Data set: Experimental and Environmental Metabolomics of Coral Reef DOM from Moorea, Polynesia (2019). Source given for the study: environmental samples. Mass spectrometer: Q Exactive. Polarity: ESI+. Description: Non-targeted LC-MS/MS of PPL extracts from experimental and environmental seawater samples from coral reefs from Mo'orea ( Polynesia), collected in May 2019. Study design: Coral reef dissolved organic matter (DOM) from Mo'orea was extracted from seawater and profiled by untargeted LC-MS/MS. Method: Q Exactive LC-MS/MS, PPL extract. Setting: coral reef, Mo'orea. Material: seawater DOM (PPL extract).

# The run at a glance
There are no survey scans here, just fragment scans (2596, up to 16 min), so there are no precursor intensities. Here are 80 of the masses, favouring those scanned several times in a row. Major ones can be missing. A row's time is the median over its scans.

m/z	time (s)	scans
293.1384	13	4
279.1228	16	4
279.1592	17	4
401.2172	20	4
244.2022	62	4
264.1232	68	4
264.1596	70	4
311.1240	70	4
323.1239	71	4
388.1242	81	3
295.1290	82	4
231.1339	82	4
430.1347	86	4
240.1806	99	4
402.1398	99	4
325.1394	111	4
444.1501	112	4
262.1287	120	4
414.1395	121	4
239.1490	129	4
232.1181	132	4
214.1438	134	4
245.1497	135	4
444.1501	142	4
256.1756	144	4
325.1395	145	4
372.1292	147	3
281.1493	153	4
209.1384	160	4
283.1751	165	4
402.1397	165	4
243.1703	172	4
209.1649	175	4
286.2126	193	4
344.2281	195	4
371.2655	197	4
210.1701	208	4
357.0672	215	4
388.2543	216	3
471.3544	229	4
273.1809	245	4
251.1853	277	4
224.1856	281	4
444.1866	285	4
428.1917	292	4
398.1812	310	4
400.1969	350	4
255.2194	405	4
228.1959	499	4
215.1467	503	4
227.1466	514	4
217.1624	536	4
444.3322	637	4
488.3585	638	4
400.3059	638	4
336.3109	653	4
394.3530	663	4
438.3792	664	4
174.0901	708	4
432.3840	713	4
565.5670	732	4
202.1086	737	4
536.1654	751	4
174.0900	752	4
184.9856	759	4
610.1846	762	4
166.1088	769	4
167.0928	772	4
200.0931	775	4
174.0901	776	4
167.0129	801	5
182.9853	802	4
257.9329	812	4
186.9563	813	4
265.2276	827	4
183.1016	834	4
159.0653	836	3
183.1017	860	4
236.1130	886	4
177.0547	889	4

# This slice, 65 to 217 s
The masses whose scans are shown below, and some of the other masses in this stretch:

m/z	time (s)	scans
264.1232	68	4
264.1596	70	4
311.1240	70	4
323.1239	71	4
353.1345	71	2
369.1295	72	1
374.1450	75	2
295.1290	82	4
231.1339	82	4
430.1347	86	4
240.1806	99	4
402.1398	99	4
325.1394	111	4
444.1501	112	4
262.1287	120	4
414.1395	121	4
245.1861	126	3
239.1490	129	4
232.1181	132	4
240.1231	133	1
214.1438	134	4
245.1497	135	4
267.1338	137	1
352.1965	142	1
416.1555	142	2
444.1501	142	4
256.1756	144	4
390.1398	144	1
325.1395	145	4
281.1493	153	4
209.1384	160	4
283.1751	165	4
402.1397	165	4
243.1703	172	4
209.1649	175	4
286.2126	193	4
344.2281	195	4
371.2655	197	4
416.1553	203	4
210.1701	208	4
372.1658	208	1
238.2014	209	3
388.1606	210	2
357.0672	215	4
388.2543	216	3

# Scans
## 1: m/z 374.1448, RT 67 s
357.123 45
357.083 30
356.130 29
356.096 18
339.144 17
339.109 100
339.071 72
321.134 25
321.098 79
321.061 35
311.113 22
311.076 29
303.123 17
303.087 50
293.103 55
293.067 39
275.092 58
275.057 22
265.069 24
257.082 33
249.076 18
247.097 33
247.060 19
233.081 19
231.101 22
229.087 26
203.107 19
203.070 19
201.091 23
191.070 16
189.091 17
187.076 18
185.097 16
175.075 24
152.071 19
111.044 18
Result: C16H24NO9+; most likely C16H20O9 as [M+NH4]+. No structure assigned.
Peak formulas, by exact mass: 321.098 = C16H17O7+ loss of 2 H2O + NH3; 311.113 = C15H19O7+ loss of CH5NO2; 311.076 = C14H15O8+; 303.087 = C16H15O6+; 293.103 = C15H17O6+; 293.067 = C14H13O7+; 275.092 = C15H15O5+; 257.082 = C15H13O4+; 249.076 = C13H13O5+; 247.097 = C14H15O4+; 247.060 = C13H11O5+; 233.081 = C13H13O4+; 231.101 = C14H15O3+; 229.087 = C14H13O3+; 203.107 = C13H15O2+; 203.070 = C12H11O3+; 201.091 = C13H13O2+; 191.070 = C11H11O3+; 189.091 = C12H13O2+; 187.076 = C12H11O2+; 185.097 = C13H13O+; 175.075 = C11H11O2+; 152.071 = C8H10NO2+; 111.044 = C6H7O2+

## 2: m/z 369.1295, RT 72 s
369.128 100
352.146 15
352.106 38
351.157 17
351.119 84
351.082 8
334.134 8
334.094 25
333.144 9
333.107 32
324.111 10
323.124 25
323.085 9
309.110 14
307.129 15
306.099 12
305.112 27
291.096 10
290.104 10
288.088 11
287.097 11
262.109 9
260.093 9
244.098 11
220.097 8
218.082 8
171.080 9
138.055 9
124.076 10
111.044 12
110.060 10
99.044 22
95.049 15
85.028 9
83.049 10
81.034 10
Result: Ion formula C16H21N2O8+; adduct and structure open. A better scan would help confirm this.

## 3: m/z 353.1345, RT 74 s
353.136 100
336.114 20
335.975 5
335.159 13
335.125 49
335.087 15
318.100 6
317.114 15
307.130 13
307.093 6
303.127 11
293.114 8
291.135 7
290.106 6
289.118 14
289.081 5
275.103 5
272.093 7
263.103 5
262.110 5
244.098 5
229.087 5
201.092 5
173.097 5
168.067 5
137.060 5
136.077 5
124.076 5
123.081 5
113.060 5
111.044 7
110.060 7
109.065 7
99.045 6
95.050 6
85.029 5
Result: Ion formula probably C16H21N2O7+.
Peak formulas, by exact mass: 353.136 = C16H21N2O7+ precursor; 317.114 = C16H17N2O5+ loss of 2 H2O; 307.130 = C15H19N2O5+ loss of CH2O2; 307.093 = C14H15N2O6+ loss of C2H6O; 293.114 = C14H17N2O5+ loss of C2H4O2; 291.135 = C15H19N2O4+ loss of CH2O3; 289.118 = C15H17N2O4+ loss of CH2O2 + H2O; 275.103 = C14H15N2O4+ loss of C2H6O3; 272.093 = C15H14NO4+; 263.103 = C13H15N2O4+ loss of C3H6O3; 244.098 = C14H14NO3+; 229.087 = C14H13O3+; 173.097 = C12H13O+; 137.060 = C8H9O2+; 136.077 = C8H10NO+; 124.076 = C7H10NO+; 123.081 = C8H11O+; 113.060 = C6H9O2+; 111.044 = C6H7O2+; 110.060 = C6H8NO+; 109.065 = C7H9O+; 99.045 = C5H7O2+; 95.050 = C6H7O+; 85.029 = C4H5O2+

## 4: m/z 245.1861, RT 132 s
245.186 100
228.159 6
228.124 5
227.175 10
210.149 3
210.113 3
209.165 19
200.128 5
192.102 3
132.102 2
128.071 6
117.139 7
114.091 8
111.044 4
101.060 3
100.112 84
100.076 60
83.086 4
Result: C12H25N2O3+; most likely C12H24N2O3 as [M+H]+. No structure assigned.
Ranked candidates for C12H24N2O3 [M+H]+: 6-(6-aminohexylamino)-6-oxohexanoic acid, NCCCCCCNC(=O)CCCCC(=O)O (in silico) 17%; something else 83%
Peak formulas, by exact mass: 245.186 = C12H25N2O3+ precursor; 228.159 = C12H22NO3+ loss of NH3; 227.175 = C12H23N2O2+ loss of H2O; 210.149 = C12H20NO2+ loss of H2O + NH3; 209.165 = C12H21N2O+ loss of 2 H2O; 200.128 = C10H18NO3+ loss of C2H7N; 128.071 = C6H10NO2+; 117.139 = C6H17N2+; 114.091 = C6H12NO+; 111.044 = C6H7O2+; 101.060 = C5H9O2+; 100.112 = C6H14N+; 100.076 = C5H10NO+; 83.086 = C6H11+

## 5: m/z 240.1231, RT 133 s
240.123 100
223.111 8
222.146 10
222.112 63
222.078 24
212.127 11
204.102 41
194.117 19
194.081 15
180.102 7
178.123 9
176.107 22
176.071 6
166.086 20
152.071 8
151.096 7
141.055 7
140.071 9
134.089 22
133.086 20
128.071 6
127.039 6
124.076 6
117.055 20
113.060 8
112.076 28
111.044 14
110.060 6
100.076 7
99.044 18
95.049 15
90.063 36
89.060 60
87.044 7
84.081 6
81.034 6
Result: Ion formula C12H18NO4+; adduct and structure open.
Peak formulas, by exact mass: 240.123 = C12H18NO4+ precursor; 222.112 = C12H16NO3+ loss of H2O; 212.127 = C11H18NO3+ loss of CO; 204.102 = C12H14NO2+ loss of 2 H2O; 194.117 = C11H16NO2+ loss of CH2O2; 194.081 = C10H12NO3+ loss of C2H6O; 180.102 = C10H14NO2+ loss of C2H4O2; 178.123 = C11H16NO+ loss of CH2O3; 176.107 = C11H14NO+ loss of CH2O2 + H2O; 176.071 = C10H10NO2+; 166.086 = C9H12NO2+ loss of C3H6O2; 152.071 = C8H10NO2+ loss of C4H8O2; 151.096 = C6H15O4+ loss of C6H3N; 141.055 = C7H9O3+ loss of C5H9NO; 140.071 = C7H10NO2+; 133.086 = C6H13O3+; 128.071 = C6H10NO2+; 127.039 = C6H7O3+; 124.076 = C7H10NO+; 117.055 = C5H9O3+; 113.060 = C6H9O2+; 112.076 = C6H10NO+; 111.044 = C6H7O2+; 110.060 = C6H8NO+; 100.076 = C5H10NO+; 99.044 = C5H7O2+; 95.049 = C6H7O+; 89.060 = C4H9O2+; 87.044 = C4H7O2+; 84.081 = C5H10N+; 81.034 = C5H5O+

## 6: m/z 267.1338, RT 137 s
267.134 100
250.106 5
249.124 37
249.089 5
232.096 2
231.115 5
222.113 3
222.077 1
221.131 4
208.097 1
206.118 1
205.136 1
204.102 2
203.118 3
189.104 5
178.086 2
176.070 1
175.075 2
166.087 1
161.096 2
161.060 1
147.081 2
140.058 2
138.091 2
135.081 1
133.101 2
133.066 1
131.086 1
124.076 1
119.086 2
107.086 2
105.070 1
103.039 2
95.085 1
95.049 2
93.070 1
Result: Ion formula C13H19N2O4+; adduct and structure open.
Peak formulas, by exact mass: 267.134 = C13H19N2O4+ precursor; 249.124 = C13H17N2O3+ loss of H2O; 232.096 = C13H14NO3+ loss of H2O + NH3; 222.113 = C12H16NO3+ loss of CH3NO; 204.102 = C12H14NO2+ loss of CH5NO2; 203.118 = C12H15N2O+ loss of CH2O2 + H2O; 178.086 = C10H12NO2+ loss of C3H7NO2; 175.075 = C11H11O2+ loss of C2H8N2O2; 161.096 = C11H13O+; 147.081 = C10H11O+; 138.091 = C8H12NO+; 133.101 = C10H13+; 119.086 = C9H11+; 107.086 = C8H11+; 103.039 = C4H7O3+; 95.049 = C6H7O+

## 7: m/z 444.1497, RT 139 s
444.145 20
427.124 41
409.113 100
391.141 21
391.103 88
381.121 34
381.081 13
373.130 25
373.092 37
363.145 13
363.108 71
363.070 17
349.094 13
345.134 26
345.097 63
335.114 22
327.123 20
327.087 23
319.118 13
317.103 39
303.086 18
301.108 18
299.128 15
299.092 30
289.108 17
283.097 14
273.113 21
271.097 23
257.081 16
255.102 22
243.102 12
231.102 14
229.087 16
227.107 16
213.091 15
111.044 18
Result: C19H26NO11+; most likely C19H22O11 as [M+NH4]+. No structure assigned.
Peak formulas, by exact mass: 444.145 = C19H26NO11+ precursor; 427.124 = C19H23O11+ loss of NH3; 409.113 = C19H21O10+ loss of H2O + NH3; 391.103 = C19H19O9+ loss of 2 H2O + NH3; 381.081 = C17H17O10+; 373.092 = C19H17O8+; 363.108 = C18H19O8+; 363.070 = C17H15O9+; 345.097 = C18H17O7+; 335.114 = C17H19O7+; 327.087 = C18H15O6+; 319.118 = C17H19O6+; 317.103 = C17H17O6+; 303.086 = C16H15O6+; 301.108 = C17H17O5+; 299.128 = C18H19O4+; 299.092 = C17H15O5+; 289.108 = C16H17O5+; 283.097 = C17H15O4+; 273.113 = C16H17O4+; 271.097 = C16H15O4+; 255.102 = C16H15O3+; 243.102 = C15H15O3+; 231.102 = C14H15O3+; 229.087 = C14H13O3+; 227.107 = C15H15O2+; 213.091 = C14H13O2+; 111.044 = C6H7O2+

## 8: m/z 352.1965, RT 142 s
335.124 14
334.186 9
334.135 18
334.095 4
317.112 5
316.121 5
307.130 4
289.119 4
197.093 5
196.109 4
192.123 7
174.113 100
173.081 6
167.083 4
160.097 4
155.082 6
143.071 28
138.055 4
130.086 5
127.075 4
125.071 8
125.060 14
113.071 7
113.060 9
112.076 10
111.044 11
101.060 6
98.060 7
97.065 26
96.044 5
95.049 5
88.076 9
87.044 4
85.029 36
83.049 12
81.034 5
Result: Ion formula probably C15H30NO8+.
Peak formulas, by exact mass: 334.186 = C15H28NO7+ loss of H2O; 192.123 = C8H18NO4+; 174.113 = C8H16NO3+; 173.081 = C8H13O4+; 143.071 = C7H11O3+; 138.055 = C7H8NO2+; 130.086 = C6H12NO2+; 127.075 = C7H11O2+; 125.060 = C7H9O2+; 113.060 = C6H9O2+; 112.076 = C6H10NO+; 111.044 = C6H7O2+; 101.060 = C5H9O2+; 98.060 = C5H8NO+; 97.065 = C6H9O+; 96.044 = C5H6NO+; 95.049 = C6H7O+; 88.076 = C4H10NO+; 85.029 = C4H5O2+; 83.049 = C5H7O+; 81.034 = C5H5O+

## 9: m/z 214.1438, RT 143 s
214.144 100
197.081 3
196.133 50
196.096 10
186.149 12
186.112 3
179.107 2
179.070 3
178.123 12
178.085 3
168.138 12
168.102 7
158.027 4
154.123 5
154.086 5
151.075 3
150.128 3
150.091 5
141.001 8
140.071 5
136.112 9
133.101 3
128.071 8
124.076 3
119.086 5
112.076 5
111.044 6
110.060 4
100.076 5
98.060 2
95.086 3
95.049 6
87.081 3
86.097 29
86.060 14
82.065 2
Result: Ion formula C11H20NO3+; adduct and structure open.
Peak formulas, by exact mass: 214.144 = C11H20NO3+ precursor; 196.133 = C11H18NO2+ loss of H2O; 186.149 = C10H20NO2+ loss of CO; 186.112 = C9H16NO3+ loss of C2H4; 179.107 = C11H15O2+ loss of H2O + NH3; 178.123 = C11H16NO+ loss of 2 H2O; 168.138 = C10H18NO+ loss of CH2O2; 168.102 = C9H14NO2+ loss of C2H6O; 154.123 = C9H16NO+ loss of C2H4O2; 154.086 = C8H12NO2+ loss of C3H8O; 151.075 = C9H11O2+; 150.128 = C10H16N+ loss of CH2O2 + H2O; 150.091 = C9H12NO+; 140.071 = C7H10NO2+ loss of C4H10O; 136.112 = C9H14N+ loss of C2H6O3; 133.101 = C10H13+; 128.071 = C6H10NO2+ loss of C5H10O; 124.076 = C7H10NO+ loss of C4H10O2; 119.086 = C9H11+; 112.076 = C6H10NO+; 111.044 = C6H7O2+; 110.060 = C6H8NO+; 100.076 = C5H10NO+; 98.060 = C5H8NO+; 95.086 = C7H11+; 95.049 = C6H7O+; 87.081 = C5H11O+; 86.097 = C5H12N+; 86.060 = C4H8NO+; 82.065 = C5H8N+

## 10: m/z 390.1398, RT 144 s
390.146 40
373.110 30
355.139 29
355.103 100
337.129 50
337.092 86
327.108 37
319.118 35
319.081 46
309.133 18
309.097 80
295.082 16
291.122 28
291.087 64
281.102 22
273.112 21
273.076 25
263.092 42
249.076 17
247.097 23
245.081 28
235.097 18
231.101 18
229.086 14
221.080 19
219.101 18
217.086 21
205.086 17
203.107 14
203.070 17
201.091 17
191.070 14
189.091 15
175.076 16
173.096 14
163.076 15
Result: C16H24NO10+; most likely C16H20O10 as [M+NH4]+. No structure assigned.
Peak formulas, by exact mass: 355.103 = C16H19O9+ loss of H2O + NH3; 337.092 = C16H17O8+ loss of 2 H2O + NH3; 327.108 = C15H19O8+ loss of CH5NO2; 319.081 = C16H15O7+; 309.097 = C15H17O7+; 295.082 = C14H15O7+; 291.087 = C15H15O6+; 281.102 = C14H17O6+; 273.076 = C15H13O5+; 263.092 = C14H15O5+; 249.076 = C13H13O5+; 247.097 = C14H15O4+; 245.081 = C14H13O4+; 235.097 = C13H15O4+; 231.101 = C14H15O3+; 229.086 = C14H13O3+; 221.080 = C12H13O4+; 217.086 = C13H13O3+; 205.086 = C12H13O3+; 203.107 = C13H15O2+; 203.070 = C12H11O3+; 201.091 = C13H13O2+; 191.070 = C11H11O3+; 189.091 = C12H13O2+; 175.076 = C11H11O2+; 173.096 = C12H13O+; 163.076 = C10H11O2+

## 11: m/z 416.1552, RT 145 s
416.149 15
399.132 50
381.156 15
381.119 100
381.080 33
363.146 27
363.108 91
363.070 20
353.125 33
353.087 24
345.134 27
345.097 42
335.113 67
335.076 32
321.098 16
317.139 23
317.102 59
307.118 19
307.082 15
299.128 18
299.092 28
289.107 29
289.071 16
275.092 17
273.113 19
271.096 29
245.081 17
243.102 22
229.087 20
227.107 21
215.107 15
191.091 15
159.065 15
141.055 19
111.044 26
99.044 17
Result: C18H26NO10+; most likely C18H22O10 as [M+NH4]+. No structure assigned.
Peak formulas, by exact mass: 381.119 = C18H21O9+ loss of H2O + NH3; 363.108 = C18H19O8+ loss of 2 H2O + NH3; 353.087 = C16H17O9+; 345.097 = C18H17O7+; 335.113 = C17H19O7+; 335.076 = C16H15O8+; 321.098 = C16H17O7+; 317.102 = C17H17O6+; 307.118 = C16H19O6+; 307.082 = C15H15O7+; 299.092 = C17H15O5+; 289.107 = C16H17O5+; 289.071 = C15H13O6+; 275.092 = C15H15O5+; 273.113 = C16H17O4+; 271.096 = C16H15O4+; 243.102 = C15H15O3+; 227.107 = C15H15O2+; 215.107 = C14H15O2+; 191.091 = C8H15O5+; 159.065 = C7H11O4+; 141.055 = C7H9O3+; 111.044 = C6H7O2+; 99.044 = C5H7O2+

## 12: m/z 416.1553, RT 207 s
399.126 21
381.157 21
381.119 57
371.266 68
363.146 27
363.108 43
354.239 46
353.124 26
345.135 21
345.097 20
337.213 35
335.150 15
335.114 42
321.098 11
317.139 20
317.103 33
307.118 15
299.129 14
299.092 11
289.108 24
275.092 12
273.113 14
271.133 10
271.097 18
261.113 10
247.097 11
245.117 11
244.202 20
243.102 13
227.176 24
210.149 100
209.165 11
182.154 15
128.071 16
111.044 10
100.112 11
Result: Ion formula probably C18H26NO10+.
Peak formulas, by exact mass: 381.119 = C18H21O9+ loss of H2O + NH3; 363.108 = C18H19O8+ loss of 2 H2O + NH3; 353.124 = C17H21O8+ loss of CH5NO2; 345.097 = C18H17O7+; 335.114 = C17H19O7+; 317.103 = C17H17O6+; 307.118 = C16H19O6+; 299.092 = C17H15O5+; 289.108 = C16H17O5+; 275.092 = C15H15O5+; 273.113 = C16H17O4+; 271.133 = C17H19O3+; 271.097 = C16H15O4+; 261.113 = C15H17O4+; 247.097 = C14H15O4+; 245.117 = C15H17O3+; 243.102 = C15H15O3+; 210.149 = C12H20NO2+; 182.154 = C11H20NO+; 111.044 = C6H7O2+

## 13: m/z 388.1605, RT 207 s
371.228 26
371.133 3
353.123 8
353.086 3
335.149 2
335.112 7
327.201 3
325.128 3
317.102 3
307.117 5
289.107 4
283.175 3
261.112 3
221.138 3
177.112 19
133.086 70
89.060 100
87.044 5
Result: C17H26NO9+; most likely C17H22O9 as [M+NH4]+. No structure assigned.
Peak formulas, by exact mass: 353.123 = C17H21O8+ loss of H2O + NH3; 335.112 = C17H19O7+ loss of 2 H2O + NH3; 307.117 = C16H19O6+; 289.107 = C16H17O5+; 177.112 = C8H17O4+; 133.086 = C6H13O3+; 89.060 = C4H9O2+; 87.044 = C4H7O2+

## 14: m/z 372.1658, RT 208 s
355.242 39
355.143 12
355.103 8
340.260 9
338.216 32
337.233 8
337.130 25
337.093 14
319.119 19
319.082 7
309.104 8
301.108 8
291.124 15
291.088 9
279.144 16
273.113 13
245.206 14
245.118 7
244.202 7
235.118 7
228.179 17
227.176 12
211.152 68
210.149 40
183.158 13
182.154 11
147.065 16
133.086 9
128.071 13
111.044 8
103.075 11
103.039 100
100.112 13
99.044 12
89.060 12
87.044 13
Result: Ion formula C17H26NO8+; adduct and structure open. A better scan would help confirm this.
Peak formulas, by exact mass: 319.119 = C17H19O6+ loss of 2 H2O + NH3; 301.108 = C17H17O5+; 291.124 = C16H19O5+; 279.144 = C12H23O7+ loss of C5H3NO; 273.113 = C16H17O4+; 245.118 = C15H17O3+; 235.118 = C10H19O6+; 210.149 = C12H20NO2+; 182.154 = C11H20NO+; 147.065 = C6H11O4+; 133.086 = C6H13O3+; 111.044 = C6H7O2+; 103.075 = C5H11O2+; 103.039 = C4H7O3+; 99.044 = C5H7O2+; 89.060 = C4H9O2+; 87.044 = C4H7O2+

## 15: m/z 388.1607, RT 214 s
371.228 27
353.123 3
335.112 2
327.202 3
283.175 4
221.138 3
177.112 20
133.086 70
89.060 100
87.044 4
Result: C17H26NO9+; most likely C17H22O9 as [M+NH4]+. No structure assigned.
Peak formulas, by exact mass: 177.112 = C8H17O4+; 133.086 = C6H13O3+; 89.060 = C4H9O2+; 87.044 = C4H7O2+

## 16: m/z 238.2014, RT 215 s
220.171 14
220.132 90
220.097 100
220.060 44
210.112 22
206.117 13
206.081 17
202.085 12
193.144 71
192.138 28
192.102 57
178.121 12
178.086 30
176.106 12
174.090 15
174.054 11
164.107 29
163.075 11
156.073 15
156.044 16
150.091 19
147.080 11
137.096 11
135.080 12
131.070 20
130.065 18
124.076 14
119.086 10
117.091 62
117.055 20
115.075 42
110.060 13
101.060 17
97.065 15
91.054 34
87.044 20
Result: Ion formula probably C11H28NO4+. A better scan would help confirm this.

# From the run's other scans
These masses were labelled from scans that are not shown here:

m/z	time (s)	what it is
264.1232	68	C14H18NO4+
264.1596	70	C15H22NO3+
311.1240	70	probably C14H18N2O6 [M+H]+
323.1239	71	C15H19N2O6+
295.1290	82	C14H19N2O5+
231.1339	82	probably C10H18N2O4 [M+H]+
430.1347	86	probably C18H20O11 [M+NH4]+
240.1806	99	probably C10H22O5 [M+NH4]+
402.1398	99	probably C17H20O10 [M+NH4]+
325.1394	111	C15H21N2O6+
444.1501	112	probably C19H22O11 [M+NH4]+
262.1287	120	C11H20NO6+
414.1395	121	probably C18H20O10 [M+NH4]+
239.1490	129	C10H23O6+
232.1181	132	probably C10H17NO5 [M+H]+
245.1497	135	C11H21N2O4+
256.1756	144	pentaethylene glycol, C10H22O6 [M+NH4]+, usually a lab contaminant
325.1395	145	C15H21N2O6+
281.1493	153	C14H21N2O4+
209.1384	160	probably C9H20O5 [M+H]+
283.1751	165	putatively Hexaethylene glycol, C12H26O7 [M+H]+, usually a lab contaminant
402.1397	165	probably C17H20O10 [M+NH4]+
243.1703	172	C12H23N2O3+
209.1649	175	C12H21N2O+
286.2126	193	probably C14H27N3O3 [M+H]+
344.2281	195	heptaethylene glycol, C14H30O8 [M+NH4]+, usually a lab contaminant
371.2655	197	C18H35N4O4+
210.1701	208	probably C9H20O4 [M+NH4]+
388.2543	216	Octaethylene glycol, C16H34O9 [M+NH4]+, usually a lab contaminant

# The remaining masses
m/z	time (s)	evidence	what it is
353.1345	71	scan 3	tentatively C16H21N2O7+
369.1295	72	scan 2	probably C16H21N2O8+
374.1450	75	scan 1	probably C16H20O9 [M+NH4]+
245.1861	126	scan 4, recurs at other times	probably C12H24N2O3 [M+H]+ (perhaps background, or a peak's tail)
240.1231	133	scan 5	C12H18NO4+
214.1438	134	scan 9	C11H20NO3+
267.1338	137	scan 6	C13H19N2O4+
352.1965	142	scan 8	tentatively C15H30NO8+
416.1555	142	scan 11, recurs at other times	probably C18H22O10 [M+NH4]+ (perhaps background, or a peak's tail)
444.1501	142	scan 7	probably C19H22O11 [M+NH4]+
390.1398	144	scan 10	probably C16H20O10 [M+NH4]+
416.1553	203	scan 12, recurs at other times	tentatively C18H26NO10+ (perhaps background, or a peak's tail)
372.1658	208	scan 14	probably C17H26NO8+
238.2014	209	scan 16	tentatively C11H28NO4+
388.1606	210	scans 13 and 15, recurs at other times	probably C17H22O9 [M+NH4]+ (perhaps background, or a peak's tail)
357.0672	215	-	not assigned